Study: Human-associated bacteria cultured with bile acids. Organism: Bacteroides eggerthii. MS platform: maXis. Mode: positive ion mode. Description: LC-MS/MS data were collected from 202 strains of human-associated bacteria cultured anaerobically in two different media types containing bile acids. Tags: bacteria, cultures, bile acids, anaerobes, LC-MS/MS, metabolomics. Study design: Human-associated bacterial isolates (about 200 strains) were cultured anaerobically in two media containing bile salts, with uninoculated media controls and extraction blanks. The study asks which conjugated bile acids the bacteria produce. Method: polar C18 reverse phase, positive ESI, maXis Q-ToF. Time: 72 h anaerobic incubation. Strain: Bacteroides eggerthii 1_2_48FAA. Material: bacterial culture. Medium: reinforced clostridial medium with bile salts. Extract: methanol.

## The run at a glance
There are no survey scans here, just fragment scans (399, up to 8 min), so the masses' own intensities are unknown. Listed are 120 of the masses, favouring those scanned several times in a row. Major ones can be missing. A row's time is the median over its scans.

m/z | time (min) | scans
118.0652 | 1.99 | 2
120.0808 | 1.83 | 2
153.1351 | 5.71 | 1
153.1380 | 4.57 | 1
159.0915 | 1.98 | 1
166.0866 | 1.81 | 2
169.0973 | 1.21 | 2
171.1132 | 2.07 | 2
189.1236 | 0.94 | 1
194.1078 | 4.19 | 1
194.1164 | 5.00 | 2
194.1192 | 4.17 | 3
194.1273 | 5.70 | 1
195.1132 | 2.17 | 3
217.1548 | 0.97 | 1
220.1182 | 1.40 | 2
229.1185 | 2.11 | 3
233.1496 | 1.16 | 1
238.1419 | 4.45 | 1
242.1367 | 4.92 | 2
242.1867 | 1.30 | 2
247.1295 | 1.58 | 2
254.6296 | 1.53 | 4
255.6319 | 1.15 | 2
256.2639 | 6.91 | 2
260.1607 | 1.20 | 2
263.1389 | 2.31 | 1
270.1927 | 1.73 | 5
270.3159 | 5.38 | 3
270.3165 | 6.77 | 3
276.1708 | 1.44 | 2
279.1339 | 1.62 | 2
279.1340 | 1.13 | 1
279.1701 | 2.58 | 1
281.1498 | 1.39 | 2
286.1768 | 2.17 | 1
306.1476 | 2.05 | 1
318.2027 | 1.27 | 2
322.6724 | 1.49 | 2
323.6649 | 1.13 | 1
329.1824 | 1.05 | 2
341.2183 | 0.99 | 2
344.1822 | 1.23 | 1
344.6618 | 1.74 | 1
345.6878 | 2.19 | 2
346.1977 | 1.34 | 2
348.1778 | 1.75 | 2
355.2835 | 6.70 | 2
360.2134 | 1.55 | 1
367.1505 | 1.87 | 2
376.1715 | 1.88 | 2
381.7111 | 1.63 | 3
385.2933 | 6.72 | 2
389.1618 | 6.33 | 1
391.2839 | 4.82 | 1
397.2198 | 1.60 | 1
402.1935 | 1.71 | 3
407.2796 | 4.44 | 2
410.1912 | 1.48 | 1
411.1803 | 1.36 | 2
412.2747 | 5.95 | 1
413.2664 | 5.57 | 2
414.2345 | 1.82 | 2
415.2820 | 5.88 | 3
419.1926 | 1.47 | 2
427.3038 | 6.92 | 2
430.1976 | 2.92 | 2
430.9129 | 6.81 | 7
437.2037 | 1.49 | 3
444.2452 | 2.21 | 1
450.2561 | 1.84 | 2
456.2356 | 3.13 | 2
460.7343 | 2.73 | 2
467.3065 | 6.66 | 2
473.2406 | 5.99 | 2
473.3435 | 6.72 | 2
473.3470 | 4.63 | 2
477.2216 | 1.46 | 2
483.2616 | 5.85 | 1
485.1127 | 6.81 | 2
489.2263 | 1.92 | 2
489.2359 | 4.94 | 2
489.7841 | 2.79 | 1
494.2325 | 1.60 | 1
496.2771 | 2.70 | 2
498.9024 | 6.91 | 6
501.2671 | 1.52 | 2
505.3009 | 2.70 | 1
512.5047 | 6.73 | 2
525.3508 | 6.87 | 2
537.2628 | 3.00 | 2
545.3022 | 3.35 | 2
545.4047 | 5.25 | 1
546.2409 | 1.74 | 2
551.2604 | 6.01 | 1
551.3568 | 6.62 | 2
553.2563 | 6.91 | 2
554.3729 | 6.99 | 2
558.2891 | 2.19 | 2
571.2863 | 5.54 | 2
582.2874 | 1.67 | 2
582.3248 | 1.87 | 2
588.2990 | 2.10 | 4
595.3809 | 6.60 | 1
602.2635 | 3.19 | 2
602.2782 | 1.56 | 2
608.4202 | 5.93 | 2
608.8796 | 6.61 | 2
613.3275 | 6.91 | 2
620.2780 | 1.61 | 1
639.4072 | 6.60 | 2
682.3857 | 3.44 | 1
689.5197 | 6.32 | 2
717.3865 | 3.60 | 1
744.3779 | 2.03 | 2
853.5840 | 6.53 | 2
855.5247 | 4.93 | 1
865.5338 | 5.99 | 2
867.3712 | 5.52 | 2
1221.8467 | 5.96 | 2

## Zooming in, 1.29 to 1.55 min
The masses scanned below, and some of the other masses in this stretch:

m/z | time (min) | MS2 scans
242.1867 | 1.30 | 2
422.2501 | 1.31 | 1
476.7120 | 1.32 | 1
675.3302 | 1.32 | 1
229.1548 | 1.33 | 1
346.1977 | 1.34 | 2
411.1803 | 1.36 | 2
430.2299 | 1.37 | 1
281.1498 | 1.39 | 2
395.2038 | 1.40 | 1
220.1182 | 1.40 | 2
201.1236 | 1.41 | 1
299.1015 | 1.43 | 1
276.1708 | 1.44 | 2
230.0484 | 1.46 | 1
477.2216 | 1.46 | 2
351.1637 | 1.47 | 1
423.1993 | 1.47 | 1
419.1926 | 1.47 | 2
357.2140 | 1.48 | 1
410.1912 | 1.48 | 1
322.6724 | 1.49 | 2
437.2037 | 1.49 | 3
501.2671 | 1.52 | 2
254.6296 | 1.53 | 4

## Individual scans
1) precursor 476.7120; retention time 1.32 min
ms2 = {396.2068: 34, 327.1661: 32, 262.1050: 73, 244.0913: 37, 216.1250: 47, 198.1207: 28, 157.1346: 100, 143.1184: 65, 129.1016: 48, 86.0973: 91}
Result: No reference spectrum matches. Formula: undetermined. Fragments with one fitting formula: 157.1346 C8H17N2O+, 143.1184 C7H15N2O+, 86.0973 C5H12N+. Possible markers: 86.0973 (leucine or isoleucine immonium).

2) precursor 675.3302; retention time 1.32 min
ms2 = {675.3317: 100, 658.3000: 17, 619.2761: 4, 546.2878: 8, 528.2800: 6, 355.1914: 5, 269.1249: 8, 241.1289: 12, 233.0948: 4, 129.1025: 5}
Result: Likely formula C27H46N8O12 ([M+H]+, ion C27H47N8O12+). This scan alone may not settle the call. Estimated probability 0.79.
Possible structures for C27H46N8O12 [M+H]+ (probability): CC(C)CC(NC(=O)C(CCC(=O)O)NC(=O)C(N)CCCN=C(N)N)C(=O)NC(CCC(=O)O)C(=O)NC(CCC(=O)O)C(=O)O: 0.12; CCC(C)C(NC(=O)C(CCC(=O)O)NC(=O)C(N)CCCNC(=N)N)C(=O)NC(CCC(=O)O)C(=O)NC(CCC(=O)O)C(=O)O (in silico): 0.03; other: 0.85
Peak formulas, by exact mass: 675.3317 C27H47N8O12+ (precursor); 546.2878 C22H40N7O9+; 129.1025 C6H13N2O+

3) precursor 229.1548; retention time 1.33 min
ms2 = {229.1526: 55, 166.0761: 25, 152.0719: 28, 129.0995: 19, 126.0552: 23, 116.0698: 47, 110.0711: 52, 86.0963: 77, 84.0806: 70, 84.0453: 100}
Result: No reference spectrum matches. Formula candidates: C11H21N2O3+, score 0.49. Fragments with one fitting formula: 86.0963 C5H12N+, 84.0806 C5H10N+, 84.0453 C4H6NO+. Possible markers: 86.0963 (leucine or isoleucine immonium), 84.0806 (lysine or pipecolate immonium), 84.0453 (glutamate or glutamine fragment).

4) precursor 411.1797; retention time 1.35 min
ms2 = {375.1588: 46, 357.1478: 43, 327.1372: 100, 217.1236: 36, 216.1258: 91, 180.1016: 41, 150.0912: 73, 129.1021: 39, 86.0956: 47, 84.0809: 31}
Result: Likely formula C16H30N2O8S ([M+H]+, ion C16H31N2O8S+). This scan alone may not settle the call. Estimated probability 0.83.
Possible structures for C16H30N2O8S [M+H]+ (probability): CSCCC(NC(=O)C(NCC(=O)C(O)C(O)C(O)CO)C(C)C)C(=O)O (in silico): 0.08; CSCCC(NC(=O)C(NCC1(O)OCC(O)C(O)C1O)C(C)C)C(=O)O (in silico): 0.03; other: 0.89
Peak formulas, by exact mass: 375.1588 C16H27N2O6S+; 357.1478 C16H25N2O5S+; 327.1372 C15H23N2O4S+; 217.1236 C14H17O2+; 216.1258 C13H16N2O+•; 180.1016 C10H14NO2+; 150.0912 C9H12NO+; 129.1021 C6H13N2O+; 86.0956 C5H12N+; 84.0809 C5H10N+

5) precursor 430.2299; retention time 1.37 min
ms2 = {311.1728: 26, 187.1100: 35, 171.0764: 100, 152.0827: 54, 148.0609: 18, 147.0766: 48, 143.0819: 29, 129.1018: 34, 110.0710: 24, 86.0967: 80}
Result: Best ion formula, uncertain: C18H32N5O7+. Estimated probability 0.53.
Peak formulas, by exact mass: 311.1728 C14H23N4O4+; 187.1100 C11H13N3+•; 171.0764 C7H11N2O3+; 152.0827 C7H10N3O+; 148.0609 C5H10NO4+; 147.0766 C5H11N2O3+; 143.0819 C6H11N2O2+; 129.1018 C6H13N2O+; 110.0710 C5H8N3+; 86.0967 C5H12N+

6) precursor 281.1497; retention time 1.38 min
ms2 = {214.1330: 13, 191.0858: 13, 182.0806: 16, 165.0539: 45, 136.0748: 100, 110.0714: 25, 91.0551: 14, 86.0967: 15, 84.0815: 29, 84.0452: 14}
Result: Likely formula C14H20N2O4 ([M+H]+, ion C14H21N2O4+).

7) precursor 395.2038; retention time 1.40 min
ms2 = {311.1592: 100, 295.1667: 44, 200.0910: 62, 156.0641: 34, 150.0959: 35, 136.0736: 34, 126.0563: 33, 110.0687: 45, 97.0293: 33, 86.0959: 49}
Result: Likely formula C16H30N2O9 ([M+H]+, ion C16H31N2O9+). This scan alone may not settle the call. Estimated probability 0.77.
Peak formulas, by exact mass: 311.1592 C15H23N2O5+; 295.1667 C15H23N2O4+; 200.0910 C9H14NO4+; 97.0293 C5H5O2+; 86.0959 C5H12N+

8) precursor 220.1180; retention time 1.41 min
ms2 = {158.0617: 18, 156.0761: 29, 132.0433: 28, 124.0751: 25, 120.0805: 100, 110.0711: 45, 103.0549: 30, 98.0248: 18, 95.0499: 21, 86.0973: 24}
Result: Best ion formula, uncertain: C9H18NO5+. Estimated probability 0.82.
Possible structures for C9H17NO5 [M+H]+ (probability): Hyacinthacine c4, CC1C(O)C(O)C2C(O)C(O)C(CO)N12: 0.10; pantothenic acid, CC(C)(CO)C(O)C(=O)NCCC(=O)O: 0.09; Hyacinthacine c2, OCC1CC(O)C2C(O)C(O)C(CO)N12: 0.04; other: 0.77
Peak formulas, by exact mass: 124.0751 C7H10NO+; 120.0805 C8H10N+; 103.0549 C8H7+; 95.0499 C6H7O+; 86.0973 C5H12N+

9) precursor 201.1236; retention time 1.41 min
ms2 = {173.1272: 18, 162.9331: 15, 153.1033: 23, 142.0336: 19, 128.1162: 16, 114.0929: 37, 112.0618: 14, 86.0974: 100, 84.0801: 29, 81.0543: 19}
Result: Best ion formula, uncertain: C9H17N2O3+.

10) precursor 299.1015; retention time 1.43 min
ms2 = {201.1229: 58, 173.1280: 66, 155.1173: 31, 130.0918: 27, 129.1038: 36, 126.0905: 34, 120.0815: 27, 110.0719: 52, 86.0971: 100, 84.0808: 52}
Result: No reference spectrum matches. Formula: undetermined. Fragments with one fitting formula: 120.0815 C8H10N+, 86.0971 C5H12N+, 84.0808 C5H10N+. Possible markers: 120.0815 (phenylalanine immonium), 86.0971 (leucine or isoleucine immonium), 84.0808 (lysine or pipecolate immonium).

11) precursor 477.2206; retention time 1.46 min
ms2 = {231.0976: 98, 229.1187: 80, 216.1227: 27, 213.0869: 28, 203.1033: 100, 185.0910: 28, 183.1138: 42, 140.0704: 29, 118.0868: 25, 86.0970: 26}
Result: Reads as magnesium adduct ion (MgC15H39N3O10S+). Estimated probability 0.54.

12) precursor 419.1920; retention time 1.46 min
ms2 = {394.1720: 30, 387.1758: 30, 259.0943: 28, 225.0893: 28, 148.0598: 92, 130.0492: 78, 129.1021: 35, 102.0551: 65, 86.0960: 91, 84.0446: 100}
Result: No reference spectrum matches. Formula: undetermined. Fragments with one fitting formula: 130.0492 C5H8NO3+, 102.0551 C4H8NO2+, 86.0960 C5H12N+, 84.0446 C4H6NO+. Possible markers: 86.0960 (leucine or isoleucine immonium), 84.0446 (glutamate or glutamine fragment).

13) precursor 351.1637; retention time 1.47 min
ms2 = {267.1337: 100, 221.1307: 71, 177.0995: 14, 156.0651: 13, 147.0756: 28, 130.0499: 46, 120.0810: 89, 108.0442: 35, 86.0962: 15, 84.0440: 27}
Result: Likely formula C14H24N4O5 ([M+Na]+, ion C14H24N4NaO5+). Another ion of the same compound would help confirm this. Estimated probability 0.82.
Peak formulas, by exact mass: 267.1337 C13H19N2O4+; 156.0651 C7H10NO3+; 130.0499 C5H8NO3+; 120.0810 C8H10N+; 108.0442 C6H6NO+; 86.0962 C5H12N+; 84.0440 C4H6NO+

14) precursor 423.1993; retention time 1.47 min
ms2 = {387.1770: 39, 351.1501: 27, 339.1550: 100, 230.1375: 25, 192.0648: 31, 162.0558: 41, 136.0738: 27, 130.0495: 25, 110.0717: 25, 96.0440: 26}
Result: Likely formula C17H30N2O10 ([M+H]+, ion C17H31N2O10+). This scan alone may not settle the call. Estimated probability 0.74.
Peak formulas, by exact mass: 387.1770 C17H27N2O8+; 339.1550 C16H23N2O6+; 192.0648 C10H10NO3+; 162.0558 C9H8NO2+; 130.0495 C5H8NO3+; 96.0440 C5H6NO+

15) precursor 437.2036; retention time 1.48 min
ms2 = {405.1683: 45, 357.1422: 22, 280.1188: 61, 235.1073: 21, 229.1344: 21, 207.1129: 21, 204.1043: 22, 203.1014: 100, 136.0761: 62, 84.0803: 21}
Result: Best ion formula, uncertain: C20H29N4O7+. This scan alone may not settle the call. Estimated probability 0.75.
Peak formulas, by exact mass: 357.1422 C14H21N4O7+; 280.1188 C14H18NO5+; 235.1073 C12H15N2O3+; 229.1344 C14H17N2O+; 207.1129 C11H15N2O2+; 136.0761 C8H10NO+; 84.0803 C5H10N+

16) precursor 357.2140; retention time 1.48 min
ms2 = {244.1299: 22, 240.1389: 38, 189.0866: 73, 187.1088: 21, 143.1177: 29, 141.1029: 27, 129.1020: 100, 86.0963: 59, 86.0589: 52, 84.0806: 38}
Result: Tentatively Ile-Pro-Gln, CCC(C)C(N)C(=O)N1CCCC1C(=O)NC(CCC(N)=O)C(=O)O or a related isomer (C16H28N4O5, [M+H]+). This scan alone may not settle the call. Estimated probability 0.52.
Possible structures for C16H28N4O5 [M+H]+ (probability): Ile-Pro-Gln, CCC(C)C(N)C(=O)N1CCCC1C(=O)NC(CCC(N)=O)C(=O)O: 0.31; Leu-Pro-Gln, CC(C)CC(N)C(=O)N1CCCC1C(=O)NC(CCC(N)=O)C(=O)O: 0.16; other: 0.53
Peak formulas, by exact mass: 244.1299 C10H18N3O4+; 189.0866 C7H13N2O4+; 187.1088 C8H15N2O3+; 143.1177 C7H15N2O+; 141.1029 C7H13N2O+; 129.1020 C6H13N2O+; 86.0963 C5H12N+; 84.0806 C5H10N+

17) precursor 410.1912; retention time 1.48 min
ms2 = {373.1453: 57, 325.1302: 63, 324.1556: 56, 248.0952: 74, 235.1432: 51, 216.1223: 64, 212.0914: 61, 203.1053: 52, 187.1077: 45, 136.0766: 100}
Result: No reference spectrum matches. Formula: undetermined. Fragments with one fitting formula: 136.0766 C8H10NO+. Possible markers: 136.0766 (tyrosine immonium).

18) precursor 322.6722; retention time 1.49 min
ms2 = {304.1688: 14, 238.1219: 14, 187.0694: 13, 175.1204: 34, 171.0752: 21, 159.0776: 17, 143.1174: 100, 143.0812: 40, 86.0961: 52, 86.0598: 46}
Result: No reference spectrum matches. Formula: undetermined. Fragments with one fitting formula: 86.0961 C5H12N+, 86.0598 C4H8NO+. Possible markers: 86.0961 (leucine or isoleucine immonium).

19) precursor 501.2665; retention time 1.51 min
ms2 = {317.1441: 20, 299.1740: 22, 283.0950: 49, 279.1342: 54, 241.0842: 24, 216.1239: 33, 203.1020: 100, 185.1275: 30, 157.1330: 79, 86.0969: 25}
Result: Likely formula C21H36N6O8 ([M+H]+, ion C21H37N6O8+). Estimated probability 0.82.
Peak formulas, by exact mass: 299.1740 C15H25NO5+•; 279.1342 C14H19N2O4+; 241.0842 C11H9N6O+; 157.1330 C8H17N2O+; 86.0969 C5H12N+

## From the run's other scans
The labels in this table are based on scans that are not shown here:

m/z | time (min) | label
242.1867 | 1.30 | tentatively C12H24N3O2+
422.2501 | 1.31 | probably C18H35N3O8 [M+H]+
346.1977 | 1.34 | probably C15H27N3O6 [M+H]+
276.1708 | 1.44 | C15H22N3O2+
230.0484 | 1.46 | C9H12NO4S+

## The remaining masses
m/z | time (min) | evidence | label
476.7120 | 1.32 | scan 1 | unknown
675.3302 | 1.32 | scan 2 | probably C27H46N8O12 [M+H]+
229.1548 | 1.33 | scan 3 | unknown
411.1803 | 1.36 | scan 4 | probably C16H30N2O8S [M+H]+
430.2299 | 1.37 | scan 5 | tentatively C18H32N5O7+
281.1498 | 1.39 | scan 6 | probably C14H20N2O4 [M+H]+
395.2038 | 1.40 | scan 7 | probably C16H30N2O9 [M+H]+
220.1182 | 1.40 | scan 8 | tentatively C9H18NO5+
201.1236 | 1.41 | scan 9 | tentatively C9H17N2O3+
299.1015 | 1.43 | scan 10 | unknown
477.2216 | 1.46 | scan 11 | probably a magnesium adduct ion
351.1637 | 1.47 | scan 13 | probably C14H24N4O5 [M+Na]+
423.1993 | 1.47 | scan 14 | probably C17H30N2O10 [M+H]+
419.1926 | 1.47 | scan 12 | unknown
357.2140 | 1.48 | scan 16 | tentatively Ile-Pro-Gln or an isomer, C16H28N4O5 [M+H]+
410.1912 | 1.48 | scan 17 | unknown
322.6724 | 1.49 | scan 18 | unknown
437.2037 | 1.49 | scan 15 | tentatively C20H29N4O7+
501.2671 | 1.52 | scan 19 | probably C21H36N6O8 [M+H]+
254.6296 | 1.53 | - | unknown